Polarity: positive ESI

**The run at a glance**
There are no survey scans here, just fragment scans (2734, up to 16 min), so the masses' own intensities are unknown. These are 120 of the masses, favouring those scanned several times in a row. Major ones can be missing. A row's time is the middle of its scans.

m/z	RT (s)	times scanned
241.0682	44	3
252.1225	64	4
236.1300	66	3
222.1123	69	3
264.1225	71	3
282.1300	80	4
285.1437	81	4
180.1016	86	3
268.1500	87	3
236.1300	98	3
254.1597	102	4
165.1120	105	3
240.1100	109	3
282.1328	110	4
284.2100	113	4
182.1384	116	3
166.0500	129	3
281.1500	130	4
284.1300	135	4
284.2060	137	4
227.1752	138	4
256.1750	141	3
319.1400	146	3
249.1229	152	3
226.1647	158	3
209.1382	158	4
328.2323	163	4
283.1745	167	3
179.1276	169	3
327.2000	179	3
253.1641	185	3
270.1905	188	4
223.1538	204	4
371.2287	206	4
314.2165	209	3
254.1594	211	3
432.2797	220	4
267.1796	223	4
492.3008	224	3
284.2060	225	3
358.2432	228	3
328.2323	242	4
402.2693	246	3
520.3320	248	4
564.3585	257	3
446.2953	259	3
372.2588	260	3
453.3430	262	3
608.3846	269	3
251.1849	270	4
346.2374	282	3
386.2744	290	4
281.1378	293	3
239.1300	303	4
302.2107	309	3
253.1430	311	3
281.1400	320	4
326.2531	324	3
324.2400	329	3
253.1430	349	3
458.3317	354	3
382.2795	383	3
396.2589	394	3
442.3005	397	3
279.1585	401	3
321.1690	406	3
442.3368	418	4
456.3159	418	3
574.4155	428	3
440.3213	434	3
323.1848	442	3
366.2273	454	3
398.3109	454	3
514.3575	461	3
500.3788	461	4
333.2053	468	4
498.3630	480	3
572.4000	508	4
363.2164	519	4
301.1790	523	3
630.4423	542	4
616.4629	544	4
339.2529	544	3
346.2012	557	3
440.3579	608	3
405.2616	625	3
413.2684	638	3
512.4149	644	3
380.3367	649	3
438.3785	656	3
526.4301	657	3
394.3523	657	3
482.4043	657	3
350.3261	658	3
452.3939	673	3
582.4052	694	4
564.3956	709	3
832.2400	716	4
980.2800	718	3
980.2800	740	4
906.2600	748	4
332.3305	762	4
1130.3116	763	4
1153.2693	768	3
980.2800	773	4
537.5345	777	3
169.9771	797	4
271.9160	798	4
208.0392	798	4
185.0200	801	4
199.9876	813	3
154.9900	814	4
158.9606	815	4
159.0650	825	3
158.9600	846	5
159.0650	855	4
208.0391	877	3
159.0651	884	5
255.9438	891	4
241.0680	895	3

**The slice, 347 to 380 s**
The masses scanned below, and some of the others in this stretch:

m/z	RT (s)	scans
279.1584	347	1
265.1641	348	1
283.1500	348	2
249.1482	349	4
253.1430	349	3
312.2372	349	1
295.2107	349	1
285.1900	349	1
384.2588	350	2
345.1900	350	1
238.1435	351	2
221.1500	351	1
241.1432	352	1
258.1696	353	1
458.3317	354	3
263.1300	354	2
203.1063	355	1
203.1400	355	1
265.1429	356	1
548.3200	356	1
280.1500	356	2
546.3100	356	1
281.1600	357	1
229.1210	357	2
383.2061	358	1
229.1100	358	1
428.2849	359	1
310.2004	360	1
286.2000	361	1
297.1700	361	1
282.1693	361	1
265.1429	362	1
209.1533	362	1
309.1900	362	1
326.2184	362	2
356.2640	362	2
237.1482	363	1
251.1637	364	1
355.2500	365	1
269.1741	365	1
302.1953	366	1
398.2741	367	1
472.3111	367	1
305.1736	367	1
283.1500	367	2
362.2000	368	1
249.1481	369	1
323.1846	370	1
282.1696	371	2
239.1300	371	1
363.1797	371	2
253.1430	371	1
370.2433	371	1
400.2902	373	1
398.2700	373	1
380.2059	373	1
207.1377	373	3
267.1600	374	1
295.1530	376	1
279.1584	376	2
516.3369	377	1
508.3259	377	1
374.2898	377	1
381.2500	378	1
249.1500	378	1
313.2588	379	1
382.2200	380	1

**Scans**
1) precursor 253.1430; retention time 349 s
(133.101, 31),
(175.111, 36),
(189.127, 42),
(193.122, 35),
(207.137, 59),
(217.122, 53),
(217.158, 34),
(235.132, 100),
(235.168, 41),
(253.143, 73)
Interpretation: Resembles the [M+H-H2O]+ spectrum of artemisinin (CC1CCC2C(C)C(=O)OC3OC4(C)CCC1C32OO4, m/z 265.1434); the precursor differs by -C. That gives C14H21O4+. The scaffold is a hypothesis.
Peak formulas, by exact mass: 253.143 C14H21O4+ (precursor); 235.132 C14H19O3+ loss of H2O; 217.122 C14H17O2+ loss of 2 H2O; 207.137 C13H19O2+ loss of CH2O2; 193.122 C12H17O2+ loss of C2H4O2; 189.127 C13H17O+ loss of CH2O2 + H2O; 175.111 C12H15O+ loss of C2H6O3

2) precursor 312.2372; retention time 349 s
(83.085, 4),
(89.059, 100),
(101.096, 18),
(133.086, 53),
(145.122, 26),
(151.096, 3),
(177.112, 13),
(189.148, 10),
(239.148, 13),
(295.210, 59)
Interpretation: Likely 2-[2-[2-[2-(2-butoxyethoxy)ethoxy]ethoxy]ethoxy]ethanol, CCCCOCCOCCOCCOCCOCCO (C14H30O6, [M+NH4]+). Estimated probability 0.73. Class: Organooxygen compounds.
Peak formulas, by exact mass: 295.210 C14H31O6+ loss of NH3; 239.148 C10H23O6+ from *OCCOCCOCCOCCOCCO; 145.122 C8H17O2+ from *CCOCCOCCCC; 101.096 C6H13O+ from *CCOCCCC; 89.059 C4H9O2+ from *CCOCCO; 83.085 C6H11+
Possible structures for C14H30O6 [M+NH4]+ (probability): 2-[2-[2-[2-(2-butoxyethoxy)ethoxy]ethoxy]ethoxy]ethanol, CCCCOCCOCCOCCOCCOCCO: 73%; other: 27%

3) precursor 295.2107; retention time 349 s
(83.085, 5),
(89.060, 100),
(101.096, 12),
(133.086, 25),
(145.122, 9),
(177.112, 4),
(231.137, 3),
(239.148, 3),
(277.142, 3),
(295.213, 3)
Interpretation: Appears at about the same time as scan 2, and together they fit one molecule, C14H30O6, as [M+NH4]+ there and [M+H]+ here. So this ion is probably C14H31O6+.
Peak formulas, by exact mass: 295.213 C14H31O6+ (precursor); 145.122 C8H17O2+; 101.096 C6H13O+; 89.060 C4H9O2+; 83.085 C6H11+

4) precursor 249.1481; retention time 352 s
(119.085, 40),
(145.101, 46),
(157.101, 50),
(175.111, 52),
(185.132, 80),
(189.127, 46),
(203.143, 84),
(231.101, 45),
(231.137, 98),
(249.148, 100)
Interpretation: Ion formula C15H21O3+; adduct and structure open. Estimated probability 1.00.
Peak formulas, by exact mass: 249.148 C15H21O3+ (precursor); 231.137 C15H19O2+ loss of H2O; 203.143 C14H19O+ loss of CH2O2; 189.127 C13H17O+ loss of C2H4O2; 185.132 C14H17+ loss of CH2O2 + H2O; 175.111 C12H15O+ loss of C3H6O2; 157.101 C12H13+ loss of C3H8O3; 119.085 C9H11+

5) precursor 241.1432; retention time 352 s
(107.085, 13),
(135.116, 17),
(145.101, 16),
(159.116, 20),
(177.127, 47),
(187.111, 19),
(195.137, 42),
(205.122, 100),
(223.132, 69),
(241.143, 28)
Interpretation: Ion formula C13H21O4+; adduct and structure open. Estimated probability 1.00.
Peak formulas, by exact mass: 241.143 C13H21O4+ (precursor); 223.132 C13H19O3+ loss of H2O; 205.122 C13H17O2+ loss of 2 H2O; 195.137 C12H19O2+ loss of CH2O2; 187.111 C13H15O+ loss of 3 H2O; 177.127 C12H17O+ loss of CH2O2 + H2O; 135.116 C10H15+; 107.085 C8H11+

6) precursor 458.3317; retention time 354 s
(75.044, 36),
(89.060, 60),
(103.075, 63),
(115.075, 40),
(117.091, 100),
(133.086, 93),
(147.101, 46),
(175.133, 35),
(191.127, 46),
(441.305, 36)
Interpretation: C21H48NO9+; most likely C21H44O9 as [M+NH4]+. No structure assigned. Estimated probability 0.95.
Peak formulas, by exact mass: 441.305 C21H45O9+ loss of NH3; 191.127 C9H19O4+; 175.133 C9H19O3+; 147.101 C7H15O3+; 117.091 C6H13O2+; 115.075 C6H11O2+; 103.075 C5H11O2+; 89.060 C4H9O2+; 75.044 C3H7O2+

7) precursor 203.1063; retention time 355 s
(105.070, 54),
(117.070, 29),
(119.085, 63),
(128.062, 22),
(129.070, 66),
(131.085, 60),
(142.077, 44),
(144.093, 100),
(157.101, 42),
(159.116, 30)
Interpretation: Ion formula C13H15O2+; adduct and structure open. Estimated probability 1.00.
Peak formulas, by exact mass: 157.101 C12H13+ loss of CH2O2; 144.093 C11H12+•; 142.077 C11H10+•; 131.085 C10H11+ loss of C3H4O2; 129.070 C10H9+ loss of C3H6O2; 128.062 C10H8+•; 119.085 C9H11+ loss of C4H4O2; 117.070 C9H9+ loss of C4H6O2; 105.070 C8H9+ loss of C5H6O2

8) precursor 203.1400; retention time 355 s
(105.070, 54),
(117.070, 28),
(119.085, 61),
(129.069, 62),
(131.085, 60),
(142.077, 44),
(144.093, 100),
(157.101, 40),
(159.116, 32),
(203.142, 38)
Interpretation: Ion formula C14H19O+; adduct and structure open. Estimated probability 0.92.
Peak formulas, by exact mass: 203.142 C14H19O+ (precursor); 157.101 C12H13+ loss of C2H6O; 144.093 C11H12+•; 142.077 C11H10+•; 131.085 C10H11+ loss of C4H8O; 129.069 C10H9+ loss of C4H10O; 119.085 C9H11+ loss of C5H8O; 117.070 C9H9+ loss of C5H10O; 105.070 C8H9+ loss of C6H10O

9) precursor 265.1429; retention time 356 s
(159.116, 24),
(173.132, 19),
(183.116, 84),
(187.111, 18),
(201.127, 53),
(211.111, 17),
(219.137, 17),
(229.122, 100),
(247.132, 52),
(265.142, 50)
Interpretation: Ion formula C15H21O4+; adduct and structure open. Estimated probability 1.00. Class: Prenol lipids.
Peak formulas, by exact mass: 265.142 C15H21O4+ (precursor); 247.132 C15H19O3+ loss of H2O; 229.122 C15H17O2+ loss of 2 H2O; 219.137 C14H19O2+ loss of CH2O2; 211.111 C15H15O+ loss of 3 H2O; 201.127 C14H17O+ loss of CH2O2 + H2O; 187.111 C13H15O+ loss of C2H6O3; 183.116 C14H15+; 173.132 C13H17+ loss of C2H4O4

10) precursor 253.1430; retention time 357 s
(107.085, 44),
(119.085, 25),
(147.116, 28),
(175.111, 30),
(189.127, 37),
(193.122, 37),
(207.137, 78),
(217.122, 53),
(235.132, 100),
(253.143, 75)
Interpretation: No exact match. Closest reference: artemisinin, CC1CCC2C(C)C(=O)OC3OC4(C)CCC1C32OO4 ([M+H-H2O]+ 265.1434), shifted by -12.0000 (-C). Ion formula C14H21O4+. Treat the relationship as a lead only.
Peak formulas, by exact mass: 253.143 C14H21O4+ (precursor); 235.132 C14H19O3+ loss of H2O; 217.122 C14H17O2+ loss of 2 H2O; 207.137 C13H19O2+ loss of CH2O2; 193.122 C12H17O2+ loss of C2H4O2; 189.127 C13H17O+ loss of CH2O2 + H2O; 175.111 C12H15O+ loss of C2H6O3; 119.085 C9H11+; 107.085 C8H11+

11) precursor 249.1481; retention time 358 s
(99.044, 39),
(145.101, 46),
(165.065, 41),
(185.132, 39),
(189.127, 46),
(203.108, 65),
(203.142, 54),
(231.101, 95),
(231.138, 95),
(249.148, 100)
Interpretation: Ion formula C15H21O3+; adduct and structure open. Estimated probability 1.00.
Peak formulas, by exact mass: 249.148 C15H21O3+ (precursor); 231.138 C15H19O2+ loss of H2O; 203.142 C14H19O+ loss of CH2O2; 189.127 C13H17O+ loss of C2H4O2; 185.132 C14H17+ loss of CH2O2 + H2O; 99.044 C5H7O2+

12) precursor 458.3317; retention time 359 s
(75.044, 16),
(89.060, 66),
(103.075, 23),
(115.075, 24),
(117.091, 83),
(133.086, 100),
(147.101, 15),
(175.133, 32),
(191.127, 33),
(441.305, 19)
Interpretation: C21H48NO9+; most likely C21H44O9 as [M+NH4]+. No structure assigned. Estimated probability 0.98.
Peak formulas, by exact mass: 441.305 C21H45O9+ loss of NH3; 191.127 C9H19O4+; 175.133 C9H19O3+; 147.101 C7H15O3+; 117.091 C6H13O2+; 115.075 C6H11O2+; 103.075 C5H11O2+; 89.060 C4H9O2+; 75.044 C3H7O2+
Possible structures for C21H44O9 [M+NH4]+ (probability): CC(CO)OCC(C)OCC(C)OCC(C)OCC(C)OCCOCCOCCO (in silico): 4%; CC(CO)OCC(C)OCC(C)OCC(C)OCC(C)OCC(C)OCC(O)CO: 3%; OCCCOCCCOCCCOCCCOCCCOCCCOCC(O)CO (in silico): 3%; other: 90%

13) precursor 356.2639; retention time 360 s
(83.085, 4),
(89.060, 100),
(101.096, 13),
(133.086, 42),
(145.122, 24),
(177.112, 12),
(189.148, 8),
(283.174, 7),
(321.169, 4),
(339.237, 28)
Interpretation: Likely CCCCOCCOCCOCCOCCOCCOCCO (C16H34O7, [M+NH4]+). Estimated probability 0.70. Class: Organooxygen compounds.
Peak formulas, by exact mass: 339.237 C16H35O7+ loss of NH3; 283.174 C12H27O7+ from *OCCOCCOCCOCCOCCOCCO; 189.148 C10H21O3+ from *CCOCCOCCOCCCC; 177.112 C8H17O4+ from *CCOCCOCCOCCO; 145.122 C8H17O2+ from *CCOCCOCCCC; 101.096 C6H13O+ from *CCOCCCC; 89.060 C4H9O2+ from *CCOCCO; 83.085 C6H11+
Possible structures for C16H34O7 [M+NH4]+ (probability): CCCCOCCOCCOCCOCCOCCOCCO: 70%; CC(C)COCCOCCOCCOCCOCCOCCO: 3%; other: 27%

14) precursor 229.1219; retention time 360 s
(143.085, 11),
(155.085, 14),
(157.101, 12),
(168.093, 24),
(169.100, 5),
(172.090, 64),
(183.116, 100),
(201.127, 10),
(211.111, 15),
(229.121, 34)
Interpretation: Ion formula C15H17O2+; adduct and structure open. Estimated probability 1.00.
Peak formulas, by exact mass: 229.121 C15H17O2+ (precursor); 211.111 C15H15O+ loss of H2O; 201.127 C14H17O+ loss of CO; 183.116 C14H15+ loss of CH2O2; 169.100 C13H13+ loss of C2H4O2; 168.093 C13H12+•; 157.101 C12H13+ loss of C3H4O2; 155.085 C12H11+ loss of C3H6O2; 143.085 C11H11+ loss of C4H6O2

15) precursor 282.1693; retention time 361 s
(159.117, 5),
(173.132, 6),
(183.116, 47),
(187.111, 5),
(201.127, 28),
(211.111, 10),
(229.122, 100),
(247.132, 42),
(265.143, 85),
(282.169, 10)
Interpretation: C15H24NO4+; most likely C15H20O4 as [M+NH4]+. No structure assigned. Estimated probability 0.99.
Peak formulas, by exact mass: 282.169 C15H24NO4+ (precursor); 265.143 C15H21O4+ loss of NH3; 247.132 C15H19O3+ loss of H2O + NH3; 229.122 C15H17O2+ loss of 2 H2O + NH3; 211.111 C15H15O+; 201.127 C14H17O+; 187.111 C13H15O+; 183.116 C14H15+; 173.132 C13H17+

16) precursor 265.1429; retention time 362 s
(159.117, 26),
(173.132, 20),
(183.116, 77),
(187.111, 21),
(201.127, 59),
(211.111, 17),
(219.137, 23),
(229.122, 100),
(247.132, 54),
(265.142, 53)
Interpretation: Ion formula C15H21O4+; adduct and structure open. Estimated probability 1.00.
Peak formulas, by exact mass: 265.142 C15H21O4+ (precursor); 247.132 C15H19O3+ loss of H2O; 229.122 C15H17O2+ loss of 2 H2O; 219.137 C14H19O2+ loss of CH2O2; 211.111 C15H15O+ loss of 3 H2O; 201.127 C14H17O+ loss of CH2O2 + H2O; 187.111 C13H15O+ loss of C2H6O3; 183.116 C14H15+; 173.132 C13H17+ loss of C2H4O4

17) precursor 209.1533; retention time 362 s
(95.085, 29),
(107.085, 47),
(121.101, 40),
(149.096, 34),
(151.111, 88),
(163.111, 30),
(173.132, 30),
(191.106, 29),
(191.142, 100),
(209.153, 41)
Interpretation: Ion formula C13H21O2+; adduct and structure open. Estimated probability 1.00.
Peak formulas, by exact mass: 209.153 C13H21O2+ (precursor); 191.142 C13H19O+ loss of H2O; 173.132 C13H17+ loss of 2 H2O; 163.111 C11H15O+ loss of C2H6O; 151.111 C10H15O+ loss of C3H6O; 149.096 C10H13O+ loss of C3H8O; 107.085 C8H11+; 95.085 C7H11+

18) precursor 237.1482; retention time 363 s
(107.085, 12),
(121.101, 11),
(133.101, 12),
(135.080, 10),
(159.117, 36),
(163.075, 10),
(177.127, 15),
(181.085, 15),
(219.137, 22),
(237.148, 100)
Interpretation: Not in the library, but it fragments like parthenolide (C=C1C(=O)OC2C1CCC(C)=CCCC1(C)OC21) offset by -12.0000 = -C. That gives C14H20O3 ([M+H]+). Treat the relationship as a lead only.
Peak formulas, by exact mass: 237.148 C14H21O3+ (precursor); 219.137 C14H19O2+ loss of H2O; 177.127 C12H17O+ loss of C2H4O2; 163.075 C10H11O2+ loss of C4H10O; 135.080 C9H11O+; 107.085 C8H11+

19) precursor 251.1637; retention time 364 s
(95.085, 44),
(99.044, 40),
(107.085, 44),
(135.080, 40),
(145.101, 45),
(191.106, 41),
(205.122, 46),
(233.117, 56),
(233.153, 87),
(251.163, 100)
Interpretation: C15H23O3+; most likely C15H22O3 as [M+H]+. No structure assigned. Estimated probability 0.91.
Peak formulas, by exact mass: 251.163 C15H23O3+ (precursor); 233.153 C15H21O2+ loss of H2O; 205.122 C13H17O2+ loss of C2H6O; 191.106 C12H15O2+ loss of C3H8O; 135.080 C9H11O+; 107.085 C8H11+; 99.044 C5H7O2+; 95.085 C7H11+

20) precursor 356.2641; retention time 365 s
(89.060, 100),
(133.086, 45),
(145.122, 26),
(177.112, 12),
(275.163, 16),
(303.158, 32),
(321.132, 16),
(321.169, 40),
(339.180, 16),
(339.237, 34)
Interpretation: C16H38NO7+; most likely C16H34O7 as [M+NH4]+. No structure assigned. Estimated probability 0.95.
Peak formulas, by exact mass: 339.237 C16H35O7+ loss of NH3; 177.112 C8H17O4+; 145.122 C8H17O2+; 89.060 C4H9O2+
Possible structures for C16H34O7 [M+NH4]+ (probability): CCCCOCCOCCOCCOCCOCCOCCO: 41%; CC(C)COCCOCCOCCOCCOCCOCCO: 7%; other: 52%

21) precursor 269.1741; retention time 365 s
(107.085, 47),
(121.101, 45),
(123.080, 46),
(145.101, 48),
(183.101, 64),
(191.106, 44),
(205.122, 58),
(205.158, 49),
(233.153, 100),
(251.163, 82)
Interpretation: Ion formula C15H25O4+; adduct and structure open. Estimated probability 0.99.
Peak formulas, by exact mass: 251.163 C15H23O3+ loss of H2O; 233.153 C15H21O2+ loss of 2 H2O; 205.158 C14H21O+ loss of CH2O2 + H2O; 205.122 C13H17O2+; 191.106 C12H15O2+; 183.101 C10H15O3+ loss of C5H10O; 123.080 C8H11O+; 107.085 C8H11+

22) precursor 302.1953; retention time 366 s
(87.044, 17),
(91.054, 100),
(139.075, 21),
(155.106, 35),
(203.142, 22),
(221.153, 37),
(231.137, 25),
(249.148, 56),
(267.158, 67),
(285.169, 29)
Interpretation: C15H28NO5+; most likely C15H24O5 as [M+NH4]+. No structure assigned. Estimated probability 1.00.
Peak formulas, by exact mass: 285.169 C15H25O5+ loss of NH3; 267.158 C15H23O4+ loss of H2O + NH3; 249.148 C15H21O3+ loss of 2 H2O + NH3; 231.137 C15H19O2+; 221.153 C14H21O2+; 203.142 C14H19O+; 155.106 C9H15O2+; 139.075 C8H11O2+; 91.054 C7H7+; 87.044 C4H7O2+
Possible structures for C15H24O5 [M+NH4]+ (probability): Dihydroartemisinin, CC1CCC2C(C)C(O)OC3OC4(C)CCC1C32OO4: 12%; other: 88%

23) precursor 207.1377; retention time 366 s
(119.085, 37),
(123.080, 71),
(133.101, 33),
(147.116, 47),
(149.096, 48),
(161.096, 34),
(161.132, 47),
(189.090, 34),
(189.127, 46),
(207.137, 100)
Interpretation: Ion formula C13H19O2+; adduct and structure open. Estimated probability 1.00.
Peak formulas, by exact mass: 207.137 C13H19O2+ (precursor); 189.127 C13H17O+ loss of H2O; 161.132 C12H17+ loss of CH2O2; 161.096 C11H13O+ loss of C2H6O; 149.096 C10H13O+ loss of C3H6O; 123.080 C8H11O+ loss of C5H8O; 119.085 C9H11+ loss of C4H8O2
Possible structures for C13H18O2 [M+H]+ (probability): 4-Oxo-b-ionone, CC(=O)C=CC1=C(C)C(=O)CCC1(C)C: 7%; 3,5,5-trimethyl-4-[(E)-3-oxobut-1-enyl]cyclohex-2-en-1-one, CC(=O)C=CC1C(C)=CC(=O)CC1(C)C: 5%; CC1=CCC2(O1)C(C)=CC(=O)CC2(C)C: 5%; other: 83%

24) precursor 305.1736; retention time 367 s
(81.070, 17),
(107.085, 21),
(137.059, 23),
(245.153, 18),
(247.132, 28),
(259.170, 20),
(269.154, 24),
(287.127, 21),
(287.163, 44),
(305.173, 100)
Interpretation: Ion formula C18H25O4+; adduct and structure open. Estimated probability 0.98.
Peak formulas, by exact mass: 305.173 C18H25O4+ (precursor); 287.163 C18H23O3+ loss of H2O; 269.154 C18H21O2+ loss of 2 H2O; 259.170 C17H23O2+ loss of CH2O2; 247.132 C15H19O3+ loss of C3H6O; 245.153 C16H21O2+ loss of C2H4O2; 137.059 C8H9O2+; 107.085 C8H11+; 81.070 C6H9+

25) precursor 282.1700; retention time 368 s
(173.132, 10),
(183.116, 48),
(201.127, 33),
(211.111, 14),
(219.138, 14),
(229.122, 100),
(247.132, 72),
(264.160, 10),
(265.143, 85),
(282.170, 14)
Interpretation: C15H24NO4+; most likely C15H20O4 as [M+NH4]+. No structure assigned. Estimated probability 0.99.
Peak formulas, by exact mass: 282.170 C15H24NO4+ (precursor); 265.143 C15H21O4+ loss of NH3; 247.132 C15H19O3+ loss of H2O + NH3; 229.122 C15H17O2+ loss of 2 H2O + NH3; 219.138 C14H19O2+ loss of CH5NO2; 211.111 C15H15O+; 201.127 C14H17O+; 183.116 C14H15+; 173.132 C13H17+

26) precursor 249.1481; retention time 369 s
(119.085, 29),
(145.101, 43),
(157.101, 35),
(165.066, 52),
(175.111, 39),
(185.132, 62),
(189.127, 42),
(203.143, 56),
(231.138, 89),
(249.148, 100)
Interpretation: Ion formula C15H21O3+; adduct and structure open. Estimated probability 1.00.
Peak formulas, by exact mass: 249.148 C15H21O3+ (precursor); 231.138 C15H19O2+ loss of H2O; 203.143 C14H19O+ loss of CH2O2; 189.127 C13H17O+ loss of C2H4O2; 185.132 C14H17+ loss of CH2O2 + H2O; 175.111 C12H15O+ loss of C3H6O2; 157.101 C12H13+ loss of C3H8O3; 119.085 C9H11+

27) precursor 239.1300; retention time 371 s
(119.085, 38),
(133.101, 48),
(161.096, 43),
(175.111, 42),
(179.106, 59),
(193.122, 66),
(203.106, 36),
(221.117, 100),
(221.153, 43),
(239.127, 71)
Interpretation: Ion formula C13H19O4+; adduct and structure open. Estimated probability 0.91.
Peak formulas, by exact mass: 239.127 C13H19O4+ (precursor); 221.117 C13H17O3+ loss of H2O; 203.106 C13H15O2+ loss of 2 H2O; 193.122 C12H17O2+ loss of CH2O2; 179.106 C11H15O2+ loss of C2H4O2; 175.111 C12H15O+ loss of CH2O2 + H2O; 161.096 C11H13O+ loss of C2H6O3; 119.085 C9H11+

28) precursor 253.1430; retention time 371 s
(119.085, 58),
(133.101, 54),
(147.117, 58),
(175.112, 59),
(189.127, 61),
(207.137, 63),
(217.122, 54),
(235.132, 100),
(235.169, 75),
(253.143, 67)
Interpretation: Ion formula C14H21O4+; adduct and structure open. Estimated probability 1.00.
Peak formulas, by exact mass: 253.143 C14H21O4+ (precursor); 235.132 C14H19O3+ loss of H2O; 217.122 C14H17O2+ loss of 2 H2O; 207.137 C13H19O2+ loss of CH2O2; 189.127 C13H17O+ loss of CH2O2 + H2O; 175.112 C12H15O+ loss of C2H6O3; 119.085 C9H11+

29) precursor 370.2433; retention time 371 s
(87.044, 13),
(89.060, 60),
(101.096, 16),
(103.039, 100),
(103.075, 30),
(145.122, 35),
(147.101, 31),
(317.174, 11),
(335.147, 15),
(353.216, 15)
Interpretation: C16H36NO8+; most likely C16H32O8 as [M+NH4]+. No structure assigned. Estimated probability 0.96.
Peak formulas, by exact mass: 353.216 C16H33O8+ loss of NH3; 147.101 C7H15O3+; 145.122 C8H17O2+; 103.075 C5H11O2+; 103.039 C4H7O3+; 101.096 C6H13O+; 89.060 C4H9O2+; 87.044 C4H7O2+
Possible structures for C16H32O8 [M+NH4]+ (probability): CCCCOCCOCCOCCOCCOCCOCC(=O)O: 43%; other: 57%

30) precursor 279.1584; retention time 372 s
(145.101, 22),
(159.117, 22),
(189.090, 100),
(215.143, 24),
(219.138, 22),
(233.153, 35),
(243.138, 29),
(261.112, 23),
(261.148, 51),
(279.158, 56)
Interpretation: Ion formula C16H23O4+; adduct and structure open. Estimated probability 1.00.
Peak formulas, by exact mass: 279.158 C16H23O4+ (precursor); 261.148 C16H21O3+ loss of H2O; 243.138 C16H19O2+ loss of 2 H2O; 233.153 C15H21O2+ loss of CH2O2; 219.138 C14H19O2+ loss of C2H4O2; 215.143 C15H19O+ loss of CH2O2 + H2O; 189.090 C12H13O2+ loss of C4H10O2

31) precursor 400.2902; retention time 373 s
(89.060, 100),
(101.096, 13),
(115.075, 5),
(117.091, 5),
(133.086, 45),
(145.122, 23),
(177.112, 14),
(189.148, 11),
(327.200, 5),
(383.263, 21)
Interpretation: Likely CCCCOCCOCCOCCOCCOCCOCCOCCO (C18H38O8, [M+NH4]+). Estimated probability 0.71. Class: Organooxygen compounds.
Peak formulas, by exact mass: 383.263 C18H39O8+ loss of NH3; 327.200 C14H31O8+ from *OCCOCCOCCOCCOCCOCCOCCO; 189.148 C10H21O3+ from *CCOCCOCCOCCCC; 177.112 C8H17O4+ from *CCOCCOCCOCCO; 145.122 C8H17O2+ from *CCOCCOCCCC; 117.091 C6H13O2+ from *OCCOCCCC; 115.075 C6H11O2+; 101.096 C6H13O+ from *CCOCCCC; 89.060 C4H9O2+ from *CCOCCO
Possible structures for C18H38O8 [M+NH4]+ (probability): CCCCOCCOCCOCCOCCOCCOCCOCCO: 71%; other: 29%

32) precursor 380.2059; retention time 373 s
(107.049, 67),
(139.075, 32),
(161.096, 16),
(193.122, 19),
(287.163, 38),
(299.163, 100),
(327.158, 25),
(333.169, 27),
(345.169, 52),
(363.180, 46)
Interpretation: C20H30NO6+; most likely C20H26O6 as [M+NH4]+. No structure assigned. Estimated probability 0.99. Class: Prenol lipids.
Peak formulas, by exact mass: 363.180 C20H27O6+ loss of NH3; 345.169 C20H25O5+ loss of H2O + NH3; 333.169 C19H25O5+ loss of CH5NO; 327.158 C20H23O4+ loss of 2 H2O + NH3; 299.163 C19H23O3+; 287.163 C18H23O3+ loss of C2H7NO3; 193.122 C12H17O2+; 161.096 C11H13O+; 139.075 C8H11O2+; 107.049 C7H7O+

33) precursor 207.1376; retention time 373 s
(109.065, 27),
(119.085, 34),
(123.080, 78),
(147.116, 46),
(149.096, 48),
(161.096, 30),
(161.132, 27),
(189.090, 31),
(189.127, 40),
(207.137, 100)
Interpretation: Ion formula C13H19O2+; adduct and structure open. Estimated probability 1.00.
Peak formulas, by exact mass: 207.137 C13H19O2+ (precursor); 189.127 C13H17O+ loss of H2O; 161.132 C12H17+ loss of CH2O2; 161.096 C11H13O+ loss of C2H6O; 149.096 C10H13O+ loss of C3H6O; 123.080 C8H11O+ loss of C5H8O; 119.085 C9H11+ loss of C4H8O2; 109.065 C7H9O+ loss of C6H10O

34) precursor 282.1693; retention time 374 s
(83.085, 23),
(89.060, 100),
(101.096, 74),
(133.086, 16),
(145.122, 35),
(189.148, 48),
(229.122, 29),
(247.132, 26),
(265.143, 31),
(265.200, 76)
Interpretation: C15H24NO4+; most likely C15H20O4 as [M+NH4]+. No structure assigned. Estimated probability 0.97. Class: Prenol lipids.
Peak formulas, by exact mass: 265.143 C15H21O4+ loss of NH3; 247.132 C15H19O3+ loss of H2O + NH3; 229.122 C15H17O2+ loss of 2 H2O + NH3; 189.148 C10H21O3+ loss of C5H3NO; 145.122 C8H17O2+; 101.096 C6H13O+; 83.085 C6H11+

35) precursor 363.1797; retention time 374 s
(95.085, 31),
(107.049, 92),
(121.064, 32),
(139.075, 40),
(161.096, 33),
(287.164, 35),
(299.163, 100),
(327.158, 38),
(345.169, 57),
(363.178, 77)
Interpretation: Appears at about the same time as scan 32, and the two masses fit one molecule, C20H26O6, as [M+NH4]+ there and [M+H]+ here. That would make the ion C20H27O6+.
Peak formulas, by exact mass: 363.178 C20H27O6+ (precursor); 345.169 C20H25O5+ loss of H2O; 327.158 C20H23O4+ loss of 2 H2O; 299.163 C19H23O3+ loss of CH2O2 + H2O; 287.164 C18H23O3+ loss of C2H4O3; 161.096 C11H13O+; 139.075 C8H11O2+; 121.064 C8H9O+; 107.049 C7H7O+; 95.085 C7H11+

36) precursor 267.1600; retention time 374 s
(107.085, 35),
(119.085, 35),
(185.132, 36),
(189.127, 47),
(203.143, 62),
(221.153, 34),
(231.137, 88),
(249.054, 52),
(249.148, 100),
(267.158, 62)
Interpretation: Ion formula C15H23O4+; adduct and structure open. Estimated probability 1.00. Class: Prenol lipids.
Peak formulas, by exact mass: 267.158 C15H23O4+ (precursor); 249.148 C15H21O3+ loss of H2O; 231.137 C15H19O2+ loss of 2 H2O; 221.153 C14H21O2+ loss of CH2O2; 203.143 C14H19O+ loss of CH2O2 + H2O; 189.127 C13H17O+ loss of C2H6O3; 185.132 C14H17+; 119.085 C9H11+; 107.085 C8H11+

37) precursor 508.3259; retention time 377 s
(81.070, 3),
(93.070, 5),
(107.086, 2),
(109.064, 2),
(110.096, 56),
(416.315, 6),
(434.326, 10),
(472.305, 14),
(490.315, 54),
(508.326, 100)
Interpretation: Ion formula C28H46NO7+; adduct and structure open. Estimated probability 1.00.
Peak formulas, by exact mass: 508.326 C28H46NO7+ (precursor); 490.315 C28H44NO6+ loss of H2O; 472.305 C28H42NO5+ loss of 2 H2O; 434.326 C26H44NO4+ loss of C2H2O3; 416.315 C26H42NO3+ loss of C2H4O4; 110.096 C7H12N+; 93.070 C7H9+; 81.070 C6H9+

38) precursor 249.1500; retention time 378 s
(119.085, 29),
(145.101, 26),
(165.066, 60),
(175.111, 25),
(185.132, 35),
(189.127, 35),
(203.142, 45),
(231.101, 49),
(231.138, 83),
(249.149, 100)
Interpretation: Ion formula C15H21O3+; adduct and structure open. Estimated probability 0.92.
Peak formulas, by exact mass: 249.149 C15H21O3+ (precursor); 231.138 C15H19O2+ loss of H2O; 203.142 C14H19O+ loss of CH2O2; 189.127 C13H17O+ loss of C2H4O2; 185.132 C14H17+ loss of CH2O2 + H2O; 175.111 C12H15O+ loss of C3H6O2; 119.085 C9H11+

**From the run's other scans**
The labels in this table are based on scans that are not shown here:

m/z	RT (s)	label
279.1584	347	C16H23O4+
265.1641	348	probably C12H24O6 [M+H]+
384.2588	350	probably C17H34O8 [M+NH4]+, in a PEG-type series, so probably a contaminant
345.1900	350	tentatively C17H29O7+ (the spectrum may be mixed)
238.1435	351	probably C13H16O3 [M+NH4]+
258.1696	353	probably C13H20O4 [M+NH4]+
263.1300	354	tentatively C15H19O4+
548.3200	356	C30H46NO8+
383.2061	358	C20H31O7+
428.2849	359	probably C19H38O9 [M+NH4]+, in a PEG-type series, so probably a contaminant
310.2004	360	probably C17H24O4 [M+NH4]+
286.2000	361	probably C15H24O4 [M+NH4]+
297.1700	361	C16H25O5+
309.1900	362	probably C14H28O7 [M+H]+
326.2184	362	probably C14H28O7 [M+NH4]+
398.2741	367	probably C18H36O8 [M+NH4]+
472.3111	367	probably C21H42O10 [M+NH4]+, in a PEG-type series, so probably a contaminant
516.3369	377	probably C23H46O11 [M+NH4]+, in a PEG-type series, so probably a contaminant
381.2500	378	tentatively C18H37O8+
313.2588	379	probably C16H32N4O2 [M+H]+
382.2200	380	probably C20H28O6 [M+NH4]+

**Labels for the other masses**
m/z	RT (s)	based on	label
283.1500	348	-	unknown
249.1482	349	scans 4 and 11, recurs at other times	C15H21O3+ (perhaps background, or a peak's tail)
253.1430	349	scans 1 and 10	C14H21O4+
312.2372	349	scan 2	likely 2-[2-[2-[2-(2-butoxyethoxy)ethoxy]ethoxy]ethoxy]ethanol, C14H30O6 [M+NH4]+, usually a lab contaminant
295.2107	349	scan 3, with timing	probably [M+H]+ of the molecule that gives 312.2372 (C14H30O6), usually a lab contaminant
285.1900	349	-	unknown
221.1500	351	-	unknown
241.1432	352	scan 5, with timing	probably [M+H]+ of the molecule that gives 258.1696 (C13H20O4)
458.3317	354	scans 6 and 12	probably C21H44O9 [M+NH4]+
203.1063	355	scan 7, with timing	probably [M+H-H2O]+ of the molecule that gives 238.1435 (C13H16O3)
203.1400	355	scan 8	C14H19O+
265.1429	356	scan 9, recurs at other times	C15H21O4+ (perhaps background, or a peak's tail)
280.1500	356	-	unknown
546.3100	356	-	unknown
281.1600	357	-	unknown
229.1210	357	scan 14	C15H17O2+
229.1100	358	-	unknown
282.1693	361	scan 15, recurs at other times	probably C15H20O4 [M+NH4]+ (perhaps background, or a peak's tail)
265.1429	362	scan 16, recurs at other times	C15H21O4+ (perhaps background, or a peak's tail)
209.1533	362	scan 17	C13H21O2+
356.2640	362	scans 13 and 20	likely CCCCOCCOCCOCCOCCOCCOCCO, C16H34O7 [M+NH4]+, usually a lab contaminant
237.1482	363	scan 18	probably C14H20O3 [M+H]+
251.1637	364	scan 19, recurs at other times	probably C15H22O3 [M+H]+ (perhaps background, or a peak's tail)
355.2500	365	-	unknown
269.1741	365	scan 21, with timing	probably [M+H]+ of the molecule that gives 286.2000 (C15H24O4)
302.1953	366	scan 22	probably C15H24O5 [M+NH4]+
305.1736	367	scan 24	C18H25O4+
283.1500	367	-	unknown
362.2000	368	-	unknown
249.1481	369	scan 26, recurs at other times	C15H21O3+ (perhaps background, or a peak's tail)
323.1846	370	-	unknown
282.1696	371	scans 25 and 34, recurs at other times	probably C15H20O4 [M+NH4]+ (perhaps background, or a peak's tail)
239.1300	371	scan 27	C13H19O4+
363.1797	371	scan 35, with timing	probably [M+H]+ of the molecule that gives 380.2059 (C20H26O6)
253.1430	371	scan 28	C14H21O4+
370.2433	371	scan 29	probably C16H32O8 [M+NH4]+
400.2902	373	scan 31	likely CCCCOCCOCCOCCOCCOCCOCCOCCO, C18H38O8 [M+NH4]+, usually a lab contaminant
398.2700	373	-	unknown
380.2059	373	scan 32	probably C20H26O6 [M+NH4]+
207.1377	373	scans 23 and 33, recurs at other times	C13H19O2+ (perhaps background, or a peak's tail)
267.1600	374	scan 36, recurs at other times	C15H23O4+ (perhaps background, or a peak's tail)
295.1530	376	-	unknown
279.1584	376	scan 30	C16H23O4+
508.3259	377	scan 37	C28H46NO7+
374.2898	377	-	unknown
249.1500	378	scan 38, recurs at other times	C15H21O3+ (perhaps background, or a peak's tail)

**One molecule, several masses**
- At 349 s, 2 masses probably come from one molecule, likely 2-[2-[2-[2-(2-butoxyethoxy)ethoxy]ethoxy]ethoxy]ethanol (C14H30O6), usually a lab contaminant: 312.2372 [M+NH4]+ and 295.2107 [M+H]+.
- At 351 s, 2 masses probably come from one molecule, C13H16O3: 238.1435 [M+NH4]+ and 203.1063 [M+H-H2O]+.
- At 353 s, 2 masses probably come from one molecule, C13H20O4: 258.1696 [M+NH4]+ and 241.1432 [M+H]+.
- At 361 s, 2 masses probably come from one molecule, C15H24O4: 286.2000 [M+NH4]+ and 269.1741 [M+H]+.
- At 373 s, 2 masses probably come from one molecule, C20H26O6: 380.2059 [M+NH4]+ and 363.1797 [M+H]+.